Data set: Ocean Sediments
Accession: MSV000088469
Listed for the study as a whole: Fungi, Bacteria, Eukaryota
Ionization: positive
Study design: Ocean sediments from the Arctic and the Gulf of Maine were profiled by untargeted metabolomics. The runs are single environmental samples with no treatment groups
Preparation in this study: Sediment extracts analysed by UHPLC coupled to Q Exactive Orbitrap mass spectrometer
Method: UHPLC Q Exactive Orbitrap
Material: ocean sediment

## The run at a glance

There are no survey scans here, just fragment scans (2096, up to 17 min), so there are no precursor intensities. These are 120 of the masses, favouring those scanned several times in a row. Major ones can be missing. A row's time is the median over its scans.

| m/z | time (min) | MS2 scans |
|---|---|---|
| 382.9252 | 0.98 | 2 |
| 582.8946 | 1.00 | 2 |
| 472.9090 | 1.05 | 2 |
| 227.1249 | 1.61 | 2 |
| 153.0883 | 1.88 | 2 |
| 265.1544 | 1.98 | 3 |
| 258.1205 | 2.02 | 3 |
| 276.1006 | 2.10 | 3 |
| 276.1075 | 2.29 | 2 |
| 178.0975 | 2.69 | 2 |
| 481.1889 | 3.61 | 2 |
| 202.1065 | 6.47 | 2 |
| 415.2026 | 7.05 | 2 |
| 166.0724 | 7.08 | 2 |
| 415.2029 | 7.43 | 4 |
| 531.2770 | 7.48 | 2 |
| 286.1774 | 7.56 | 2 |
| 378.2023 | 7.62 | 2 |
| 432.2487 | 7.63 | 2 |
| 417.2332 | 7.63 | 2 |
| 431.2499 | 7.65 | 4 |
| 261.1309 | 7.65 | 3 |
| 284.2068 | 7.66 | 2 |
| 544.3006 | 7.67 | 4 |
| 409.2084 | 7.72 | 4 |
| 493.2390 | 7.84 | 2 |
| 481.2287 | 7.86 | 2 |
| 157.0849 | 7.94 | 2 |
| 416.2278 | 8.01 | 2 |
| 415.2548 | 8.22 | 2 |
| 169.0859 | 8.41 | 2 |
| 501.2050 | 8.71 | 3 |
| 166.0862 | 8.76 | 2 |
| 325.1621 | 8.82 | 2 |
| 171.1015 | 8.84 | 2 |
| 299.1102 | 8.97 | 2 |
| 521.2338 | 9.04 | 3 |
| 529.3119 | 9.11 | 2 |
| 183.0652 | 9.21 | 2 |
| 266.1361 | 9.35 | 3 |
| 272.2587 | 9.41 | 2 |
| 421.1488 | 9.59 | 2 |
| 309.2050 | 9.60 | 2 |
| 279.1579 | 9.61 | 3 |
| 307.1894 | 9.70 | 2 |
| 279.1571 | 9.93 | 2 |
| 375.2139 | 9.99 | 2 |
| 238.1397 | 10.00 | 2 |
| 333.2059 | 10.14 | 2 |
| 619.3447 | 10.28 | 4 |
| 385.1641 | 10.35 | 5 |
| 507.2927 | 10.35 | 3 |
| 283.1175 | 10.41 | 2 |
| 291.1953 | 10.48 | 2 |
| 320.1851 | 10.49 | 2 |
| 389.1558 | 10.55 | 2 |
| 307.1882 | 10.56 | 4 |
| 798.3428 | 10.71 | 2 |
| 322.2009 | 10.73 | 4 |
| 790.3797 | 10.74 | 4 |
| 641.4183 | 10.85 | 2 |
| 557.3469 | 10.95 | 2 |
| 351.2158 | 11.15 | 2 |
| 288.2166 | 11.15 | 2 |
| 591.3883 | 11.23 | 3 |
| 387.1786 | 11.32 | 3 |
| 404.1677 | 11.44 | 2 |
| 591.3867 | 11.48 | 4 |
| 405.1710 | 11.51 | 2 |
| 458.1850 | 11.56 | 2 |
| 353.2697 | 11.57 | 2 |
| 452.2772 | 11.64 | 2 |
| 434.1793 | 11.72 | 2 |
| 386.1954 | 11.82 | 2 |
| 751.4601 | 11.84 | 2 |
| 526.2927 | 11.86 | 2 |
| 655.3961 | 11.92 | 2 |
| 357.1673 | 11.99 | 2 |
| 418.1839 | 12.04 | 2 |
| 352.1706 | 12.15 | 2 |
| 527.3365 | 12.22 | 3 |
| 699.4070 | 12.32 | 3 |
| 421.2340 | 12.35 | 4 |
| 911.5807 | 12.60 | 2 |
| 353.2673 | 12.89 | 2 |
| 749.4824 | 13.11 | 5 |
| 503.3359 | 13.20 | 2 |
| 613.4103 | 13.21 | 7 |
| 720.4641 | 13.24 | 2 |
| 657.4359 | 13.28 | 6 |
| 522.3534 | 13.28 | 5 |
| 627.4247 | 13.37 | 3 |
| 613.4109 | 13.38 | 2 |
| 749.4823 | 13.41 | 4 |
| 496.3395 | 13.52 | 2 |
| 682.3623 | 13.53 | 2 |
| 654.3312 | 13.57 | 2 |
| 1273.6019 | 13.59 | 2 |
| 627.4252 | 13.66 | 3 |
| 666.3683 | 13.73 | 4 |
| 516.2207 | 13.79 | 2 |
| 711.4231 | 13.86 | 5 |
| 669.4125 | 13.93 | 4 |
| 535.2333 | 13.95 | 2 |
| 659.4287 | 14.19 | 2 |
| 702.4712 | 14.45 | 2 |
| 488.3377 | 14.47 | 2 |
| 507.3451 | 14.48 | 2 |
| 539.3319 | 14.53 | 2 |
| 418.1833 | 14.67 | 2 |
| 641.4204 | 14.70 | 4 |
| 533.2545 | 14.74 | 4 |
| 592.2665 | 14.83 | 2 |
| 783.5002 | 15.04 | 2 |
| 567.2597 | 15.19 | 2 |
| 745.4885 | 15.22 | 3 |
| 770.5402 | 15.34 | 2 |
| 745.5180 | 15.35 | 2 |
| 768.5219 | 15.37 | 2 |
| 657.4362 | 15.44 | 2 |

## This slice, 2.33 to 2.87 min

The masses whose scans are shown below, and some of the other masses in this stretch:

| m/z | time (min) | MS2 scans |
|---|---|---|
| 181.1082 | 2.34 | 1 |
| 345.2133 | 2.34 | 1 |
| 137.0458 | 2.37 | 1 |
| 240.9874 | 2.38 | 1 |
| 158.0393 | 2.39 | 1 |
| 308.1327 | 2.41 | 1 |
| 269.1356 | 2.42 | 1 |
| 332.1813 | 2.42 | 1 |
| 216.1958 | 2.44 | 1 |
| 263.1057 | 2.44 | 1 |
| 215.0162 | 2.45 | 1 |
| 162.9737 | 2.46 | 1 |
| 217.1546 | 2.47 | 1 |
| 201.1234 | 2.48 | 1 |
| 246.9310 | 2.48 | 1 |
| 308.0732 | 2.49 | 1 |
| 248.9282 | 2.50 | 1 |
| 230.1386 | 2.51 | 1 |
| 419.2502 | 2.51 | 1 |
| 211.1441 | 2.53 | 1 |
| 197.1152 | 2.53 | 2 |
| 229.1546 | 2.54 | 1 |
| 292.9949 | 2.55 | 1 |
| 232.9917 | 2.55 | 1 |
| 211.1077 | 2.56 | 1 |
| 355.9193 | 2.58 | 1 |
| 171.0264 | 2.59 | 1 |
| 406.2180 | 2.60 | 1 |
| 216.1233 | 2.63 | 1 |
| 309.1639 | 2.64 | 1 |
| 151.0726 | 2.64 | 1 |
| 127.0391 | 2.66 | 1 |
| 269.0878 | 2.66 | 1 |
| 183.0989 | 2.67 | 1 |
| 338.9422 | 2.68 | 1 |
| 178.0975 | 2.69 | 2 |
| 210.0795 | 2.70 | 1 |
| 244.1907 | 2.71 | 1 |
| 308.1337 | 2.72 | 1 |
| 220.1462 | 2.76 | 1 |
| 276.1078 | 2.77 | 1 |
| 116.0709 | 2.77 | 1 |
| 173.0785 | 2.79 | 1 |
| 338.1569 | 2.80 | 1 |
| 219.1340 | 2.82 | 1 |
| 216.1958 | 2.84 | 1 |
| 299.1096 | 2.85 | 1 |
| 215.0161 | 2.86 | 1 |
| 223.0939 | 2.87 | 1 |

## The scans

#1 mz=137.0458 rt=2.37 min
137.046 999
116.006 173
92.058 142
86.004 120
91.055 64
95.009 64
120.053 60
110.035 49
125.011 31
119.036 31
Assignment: Tentative composition C5H5N4O+. The call may need more than this one scan.

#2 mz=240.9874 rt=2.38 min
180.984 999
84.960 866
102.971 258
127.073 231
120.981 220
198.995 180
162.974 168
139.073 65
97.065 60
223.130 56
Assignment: Reads as inorganic or metal-containing ion.

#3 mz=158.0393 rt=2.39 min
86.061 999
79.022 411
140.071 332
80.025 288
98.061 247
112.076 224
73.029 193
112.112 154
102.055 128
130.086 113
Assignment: Fragments with one fitting formula: 98.061 C5H8NO+.

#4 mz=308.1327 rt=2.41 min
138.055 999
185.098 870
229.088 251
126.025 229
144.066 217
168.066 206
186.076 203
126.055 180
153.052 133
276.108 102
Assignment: Losses from the precursor: CH4O to 276.108. Fragments with one fitting formula: 168.066 C8H10NO3+, 144.066 C6H10NO3+, 138.055 C7H8NO2+, 126.055 C6H8NO2+.

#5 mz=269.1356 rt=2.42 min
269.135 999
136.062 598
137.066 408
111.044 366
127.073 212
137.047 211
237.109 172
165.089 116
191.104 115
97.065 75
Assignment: Losses from the precursor: CH4O to 237.109. Fragments with one fitting formula: 136.062 C5H6N5+, 97.065 C6H9O+.

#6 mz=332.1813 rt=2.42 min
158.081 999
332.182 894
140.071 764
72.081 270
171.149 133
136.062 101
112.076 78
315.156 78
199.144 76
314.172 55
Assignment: Ion formula C14H26N3O6+; adduct and structure open.
Peaks:
  72.081 = C4H10N+
  112.076 = C6H10NO+
  136.062 = C4H10NO4+
  140.071 = C7H10NO2+
  158.081 = C7H12NO3+
  171.149 = C9H19N2O+
  199.144 = C10H19N2O2+
  314.172 = C14H24N3O5+ (loss of H2O)
  315.156 = C14H23N2O6+ (loss of NH3)
  332.182 = precursor

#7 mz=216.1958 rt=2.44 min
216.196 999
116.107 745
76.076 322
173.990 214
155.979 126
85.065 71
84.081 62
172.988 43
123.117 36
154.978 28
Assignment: Likely formula C12H25NO2 ([M+H]+, ion C12H26NO2+).
Peaks:
  76.076 = C3H10NO+
  84.081 = C5H10N+
  85.065 = C5H9O+
  116.107 = C6H14NO+
  123.117 = C9H15+
  216.196 = precursor

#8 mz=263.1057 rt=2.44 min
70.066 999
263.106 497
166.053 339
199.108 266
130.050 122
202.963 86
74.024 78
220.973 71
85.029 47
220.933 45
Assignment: Likely formula C10H18N2O4S ([M+H]+, ion C10H19N2O4S+).
Peaks:
  70.066 = C4H8N+
  74.024 = C2H4NO2+
  85.029 = C4H5O2+
  130.050 = C5H8NO3+
  166.053 = C5H12NO3S+ (loss of C5H7NO)
  199.108 = C9H15N2O3+ (loss of CH4OS)
  263.106 = precursor
Candidates for C10H18N2O4S [M+H]+, with the chance of each:
  CS(=O)CCC(NC(=O)C1CCCN1)C(=O)O (in silico): 0.21
  none of these: 0.79

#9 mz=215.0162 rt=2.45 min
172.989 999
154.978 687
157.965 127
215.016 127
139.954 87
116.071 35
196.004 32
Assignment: Tentative composition C6H8NaO7+. The call may need more than this one scan. Some main peaks are unassigned, so the spectrum may be mixed.

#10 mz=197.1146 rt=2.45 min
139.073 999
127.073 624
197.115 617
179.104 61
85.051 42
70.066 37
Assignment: Likely formula C7H12N6O ([M+H]+, ion C7H13N6O+). This scan alone may not settle the call.
Peaks:
  179.104 = C7H11N6+ (loss of H2O)
  197.115 = precursor
Candidates for C7H12N6O [M+H]+, with the chance of each:
  CC(=O)CCNc1nc(N)nc(N)n1 (in silico): 0.17
  2-N-(prop-2-enoxymethyl)-1,3,5-triazine-2,4,6-triamine, C=CCOCNc1nc(N)nc(N)n1: 0.12
  none of these: 0.71

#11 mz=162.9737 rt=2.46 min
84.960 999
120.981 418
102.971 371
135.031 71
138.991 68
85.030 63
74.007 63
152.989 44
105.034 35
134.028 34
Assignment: Reads as inorganic or metal-containing ion.

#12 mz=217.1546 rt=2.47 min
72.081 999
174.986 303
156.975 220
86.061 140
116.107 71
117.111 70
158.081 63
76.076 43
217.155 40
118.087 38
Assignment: Likely formula C10H20N2O3 ([M+H]+, ion C10H21N2O3+). Likely class: Carboxylic acids and derivatives.
Peaks:
  72.081 = C4H10N+
  76.076 = C3H10NO+
  86.061 = C4H8NO+
  116.107 = C6H14NO+
  158.081 = C7H12NO3+ (loss of C3H9N)
  217.155 = precursor

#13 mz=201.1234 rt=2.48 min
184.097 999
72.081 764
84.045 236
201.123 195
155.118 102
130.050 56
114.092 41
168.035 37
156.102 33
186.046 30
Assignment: Likely formula C9H16N2O3 ([M+H]+, ion C9H17N2O3+).
Peaks:
  72.081 = C4H10N+
  84.045 = C4H6NO+
  114.092 = C6H12NO+ (loss of C3H5NO2)
  130.050 = C5H8NO3+ (loss of C4H9N)
  155.118 = C8H15N2O+ (loss of CH2O2)
  184.097 = C9H14NO3+ (loss of NH3)
  201.123 = precursor
Candidates for C9H16N2O3 [M+H]+, with the chance of each:
  2-amino-5-oxo-5-pyrrolidin-1-ylpentanoic acid, NC(CCC(=O)N1CCCC1)C(=O)O (in silico): 0.19
  none of these: 0.81

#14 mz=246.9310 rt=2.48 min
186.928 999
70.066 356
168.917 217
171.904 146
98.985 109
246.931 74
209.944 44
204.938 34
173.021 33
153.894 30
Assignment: Reads as inorganic or metal-containing ion.

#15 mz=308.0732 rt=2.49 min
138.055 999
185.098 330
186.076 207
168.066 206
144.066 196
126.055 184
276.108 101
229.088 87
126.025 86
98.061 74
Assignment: Fragments with one fitting formula: 168.066 C8H10NO3+, 144.066 C6H10NO3+, 138.055 C7H8NO2+, 126.055 C6H8NO2+, 98.061 C5H8NO+. Ranked ion formulas (unconfirmed): C10H18N3O4S2+ 0.48.

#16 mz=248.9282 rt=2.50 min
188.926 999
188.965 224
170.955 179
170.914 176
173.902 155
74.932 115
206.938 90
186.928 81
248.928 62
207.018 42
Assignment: Reads as inorganic or metal-containing ion.

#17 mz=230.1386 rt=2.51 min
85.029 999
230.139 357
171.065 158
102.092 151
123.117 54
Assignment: [M+H]+ of CAR 4:1, C11H19NO4 (rule-based lipid annotation).
Peaks:
  85.029 = C4H5O2+
  102.092 = C5H12NO+
  123.117 = C9H15+
  171.065 = C8H11O4+ (loss of C3H9N)
  230.139 = precursor

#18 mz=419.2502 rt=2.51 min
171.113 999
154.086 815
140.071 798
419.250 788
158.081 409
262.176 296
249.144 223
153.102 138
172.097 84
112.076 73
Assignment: Fragments with one fitting formula: 172.097 C8H14NO3+, 171.113 C8H15N2O2+, 158.081 C7H12NO3+, 154.086 C8H12NO2+, 153.102 C8H13N2O+, 140.071 C7H10NO2+, 112.076 C6H10NO+. Ranked ion formulas (unconfirmed): C18H35N4O7+ 0.26.

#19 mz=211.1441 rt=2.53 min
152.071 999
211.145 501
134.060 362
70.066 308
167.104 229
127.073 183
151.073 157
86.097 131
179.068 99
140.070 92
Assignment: [M+H]+ of C11H18N2O2; a weak lead is Cyclo(proline-leucine), CC(C)CC1NC(=O)C2CCCN2C1=O or something close to it.
Peaks:
  70.066 = C4H8N+
  86.097 = C5H12N+
  134.060 = C8H8NO+
  140.070 = C7H10NO2+ (loss of C4H9N)
  152.071 = C8H10NO2+ (loss of C3H9N)
  211.145 = precursor
Candidates for C11H18N2O2 [M+H]+, with the chance of each:
  Cyclo(proline-leucine), CC(C)CC1NC(=O)C2CCCN2C1=O: 0.34
  none of these: 0.66

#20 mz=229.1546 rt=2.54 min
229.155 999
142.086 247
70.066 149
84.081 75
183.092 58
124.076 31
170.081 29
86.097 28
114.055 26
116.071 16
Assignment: [M]+ of C11H21N2O3; best candidate, uncertain: Tmap, CC(C(=O)N1CCCC1C(=O)[O-])[N+](C)(C)C.
Peaks:
  70.066 = C4H8N+
  84.081 = C5H10N+
  86.097 = C5H12N+
  114.055 = C5H8NO2+
  116.071 = C5H10NO2+
  124.076 = C7H10NO+
  142.086 = C7H12NO2+ (loss of C4H9NO)
  170.081 = C8H12NO3+ (loss of C3H9N)
  229.155 = precursor
Candidates for C11H20N2O3 [M]+, with the chance of each:
  Tmap, CC(C(=O)N1CCCC1C(=O)[O-])[N+](C)(C)C: 0.68
  none of these: 0.32

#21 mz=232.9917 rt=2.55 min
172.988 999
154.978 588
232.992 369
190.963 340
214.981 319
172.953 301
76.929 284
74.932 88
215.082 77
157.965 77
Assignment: Reads as inorganic or metal-containing ion.

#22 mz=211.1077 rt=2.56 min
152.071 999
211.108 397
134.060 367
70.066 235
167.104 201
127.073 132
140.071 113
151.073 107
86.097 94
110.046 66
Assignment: [M+H]+ of C10H14N2O3; best candidate, uncertain: CC(=O)NCc1c(CO)cnc(C)c1O.
Peaks:
  70.066 = C4H8N+
  86.097 = C5H12N+
  134.060 = C8H8NO+ (loss of C2H7NO2)
  140.071 = C7H10NO2+ (loss of C3H5NO)
  152.071 = C8H10NO2+ (loss of C2H5NO)
  211.108 = precursor
Candidates for C10H14N2O3 [M+H]+, with the chance of each:
  CC(=O)NCc1c(CO)cnc(C)c1O: 0.58
  CC(=O)NCc1c(C)cc(C)n(O)c1=O: 0.04
  none of these: 0.38

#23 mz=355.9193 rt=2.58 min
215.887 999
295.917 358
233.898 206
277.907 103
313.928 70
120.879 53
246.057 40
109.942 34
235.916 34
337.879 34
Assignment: Reads as inorganic or metal-containing ion.

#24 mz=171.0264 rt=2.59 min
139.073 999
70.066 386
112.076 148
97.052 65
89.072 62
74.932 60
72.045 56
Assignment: Unknown.

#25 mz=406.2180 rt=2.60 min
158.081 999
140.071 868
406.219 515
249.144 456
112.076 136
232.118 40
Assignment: Ranked ion formulas (unconfirmed): C17H32N3O8+ 0.55. If C17H32N3O8+: fragment formulas: 249.144 C10H21N2O5+, 158.081 C7H12NO3+, 140.071 C7H10NO2+, 112.076 C6H10NO+.

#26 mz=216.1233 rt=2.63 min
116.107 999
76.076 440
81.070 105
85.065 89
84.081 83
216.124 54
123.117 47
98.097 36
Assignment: Ion formula C10H18NO4+; adduct and structure open.
Peaks:
  76.076 = C3H10NO+
  81.070 = C6H9+
  84.081 = C5H10N+
  85.065 = C5H9O+
  116.107 = C6H14NO+
  123.117 = C9H15+ (loss of CH3NO4)
  216.124 = precursor

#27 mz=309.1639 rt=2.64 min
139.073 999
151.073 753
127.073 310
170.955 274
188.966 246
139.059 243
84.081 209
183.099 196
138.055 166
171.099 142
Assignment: Fragments with one fitting formula: 138.055 C7H8NO2+, 84.081 C5H10N+.

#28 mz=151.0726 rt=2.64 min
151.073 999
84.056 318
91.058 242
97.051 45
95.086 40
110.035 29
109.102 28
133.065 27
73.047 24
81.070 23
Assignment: Fragments with one fitting formula: 110.035 C4H4N3O+, 97.051 C3H5N4+, 95.086 C7H11+, 84.056 C3H6N3+, 81.070 C6H9+.

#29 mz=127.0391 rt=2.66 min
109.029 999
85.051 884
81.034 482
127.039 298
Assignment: Ion formula C6H7O3+; adduct and structure open.
Peaks:
  81.034 = C5H5O+ (loss of CH2O2)
  109.029 = C6H5O2+ (loss of H2O)
  127.039 = precursor

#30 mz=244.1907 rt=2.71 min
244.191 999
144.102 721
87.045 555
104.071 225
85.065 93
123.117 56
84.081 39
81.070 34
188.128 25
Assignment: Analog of 4-Hydroxy-1-(2-hydroxyethyl)-2,2,6,6-tetramethylpiperidine (CC1(C)CC(O)CC(C)(C)N1CCO); mass difference +42.0106, +C2H2O. (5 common, 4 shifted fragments) Ion C13H26NO3+, neutral C13H25NO3. The link is tentative.
Peaks:
  81.070 = C6H9+
  84.081 = C5H10N+
  85.065 = C5H9O+
  87.045 = C4H7O2+
  104.071 = C4H10NO2+
  123.117 = C9H15+
  144.102 = C7H14NO2+
  244.191 = precursor

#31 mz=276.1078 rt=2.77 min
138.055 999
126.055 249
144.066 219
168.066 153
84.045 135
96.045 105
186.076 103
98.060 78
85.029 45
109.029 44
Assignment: Ion formula C11H18NO7+; adduct and structure open.
Peaks:
  84.045 = C4H6NO+
  85.029 = C4H5O2+
  96.045 = C5H6NO+
  98.060 = C5H8NO+
  109.029 = C6H5O2+
  126.055 = C6H8NO2+
  138.055 = C7H8NO2+
  144.066 = C6H10NO3+
  168.066 = C8H10NO3+
  186.076 = C8H12NO4+ (loss of C3H6O3)

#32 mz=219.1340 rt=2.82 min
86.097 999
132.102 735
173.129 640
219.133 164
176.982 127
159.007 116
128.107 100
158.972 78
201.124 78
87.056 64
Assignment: Likely formula C9H18N2O4 ([M+H]+, ion C9H19N2O4+). Likely class: Carboxylic acids and derivatives.
Peaks:
  86.097 = C5H12N+
  87.056 = C3H7N2O+
  128.107 = C7H14NO+ (loss of C2H5NO3)
  132.102 = C6H14NO2+ (loss of C3H5NO2)
  173.129 = C8H17N2O2+ (loss of CH2O2)
  201.124 = C9H17N2O3+ (loss of H2O)
  219.133 = precursor

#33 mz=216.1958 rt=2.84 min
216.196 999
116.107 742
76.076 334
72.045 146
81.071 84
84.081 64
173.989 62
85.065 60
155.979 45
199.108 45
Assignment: Likely formula C12H25NO2 ([M+H]+, ion C12H26NO2+).
Peaks:
  72.045 = C3H6NO+
  76.076 = C3H10NO+
  81.071 = C6H9+
  84.081 = C5H10N+
  85.065 = C5H9O+
  116.107 = C6H14NO+
  216.196 = precursor

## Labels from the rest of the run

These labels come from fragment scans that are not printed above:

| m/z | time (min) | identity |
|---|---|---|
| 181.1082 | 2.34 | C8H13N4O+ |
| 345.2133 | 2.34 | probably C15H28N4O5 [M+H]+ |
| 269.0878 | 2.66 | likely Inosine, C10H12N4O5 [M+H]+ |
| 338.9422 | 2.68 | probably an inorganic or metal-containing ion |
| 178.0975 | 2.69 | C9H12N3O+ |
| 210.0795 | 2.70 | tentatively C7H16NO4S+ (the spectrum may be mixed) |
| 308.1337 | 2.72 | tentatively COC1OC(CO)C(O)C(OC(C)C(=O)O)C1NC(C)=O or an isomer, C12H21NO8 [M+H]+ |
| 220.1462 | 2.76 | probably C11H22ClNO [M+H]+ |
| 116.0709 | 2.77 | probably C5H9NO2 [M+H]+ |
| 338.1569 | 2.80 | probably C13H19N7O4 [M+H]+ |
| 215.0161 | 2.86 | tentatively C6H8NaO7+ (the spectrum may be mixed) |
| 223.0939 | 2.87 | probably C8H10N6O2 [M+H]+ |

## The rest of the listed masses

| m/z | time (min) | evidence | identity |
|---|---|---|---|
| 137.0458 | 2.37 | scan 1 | tentatively C5H5N4O+ |
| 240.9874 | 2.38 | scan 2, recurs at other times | probably an inorganic or metal-containing ion (perhaps background, or a peak's tail) |
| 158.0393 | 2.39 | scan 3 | no label |
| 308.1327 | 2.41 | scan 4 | no label |
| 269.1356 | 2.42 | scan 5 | no label |
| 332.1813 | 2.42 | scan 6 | C14H26N3O6+ |
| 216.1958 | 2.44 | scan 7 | probably C12H25NO2 [M+H]+ |
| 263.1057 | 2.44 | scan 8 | probably C10H18N2O4S [M+H]+ |
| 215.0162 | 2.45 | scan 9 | tentatively C6H8NaO7+ (the spectrum may be mixed) |
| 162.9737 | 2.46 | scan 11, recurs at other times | probably an inorganic or metal-containing ion (perhaps background, or a peak's tail) |
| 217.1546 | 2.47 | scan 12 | probably C10H20N2O3 [M+H]+ |
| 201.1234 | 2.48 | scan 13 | probably C9H16N2O3 [M+H]+ |
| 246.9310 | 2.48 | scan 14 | probably an inorganic or metal-containing ion |
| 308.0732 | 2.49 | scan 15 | no label |
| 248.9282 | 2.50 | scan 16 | probably an inorganic or metal-containing ion |
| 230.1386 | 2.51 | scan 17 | CAR 4:1, C11H19NO4 [M+H]+ |
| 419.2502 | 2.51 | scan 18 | no label |
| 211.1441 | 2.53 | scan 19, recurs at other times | tentatively Cyclo(proline-leucine) or an isomer, C11H18N2O2 [M+H]+ (perhaps background, or a peak's tail) |
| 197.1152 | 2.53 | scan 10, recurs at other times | probably C7H12N6O [M+H]+ (perhaps background, or a peak's tail) |
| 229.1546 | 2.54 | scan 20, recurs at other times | tentatively Tmap, C11H21N2O3 [M]+ (perhaps background, or a peak's tail) |
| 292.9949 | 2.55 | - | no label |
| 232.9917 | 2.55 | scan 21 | probably an inorganic or metal-containing ion |
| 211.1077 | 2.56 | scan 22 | tentatively CC(=O)NCc1c(CO)cnc(C)c1O, C10H14N2O3 [M+H]+ |
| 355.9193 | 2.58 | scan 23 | probably an inorganic or metal-containing ion |
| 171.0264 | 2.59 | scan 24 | no label |
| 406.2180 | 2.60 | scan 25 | no label |
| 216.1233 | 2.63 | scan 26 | C10H18NO4+ |
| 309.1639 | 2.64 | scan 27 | no label |
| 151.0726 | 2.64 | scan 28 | no label |
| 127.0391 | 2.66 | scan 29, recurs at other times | C6H7O3+ (perhaps background, or a peak's tail) |
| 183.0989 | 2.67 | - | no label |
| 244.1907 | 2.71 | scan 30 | C13H26NO3+ |
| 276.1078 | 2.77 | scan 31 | C11H18NO7+ |
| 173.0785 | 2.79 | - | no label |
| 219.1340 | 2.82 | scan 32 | probably C9H18N2O4 [M+H]+ |
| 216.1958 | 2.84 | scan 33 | probably C12H25NO2 [M+H]+ |
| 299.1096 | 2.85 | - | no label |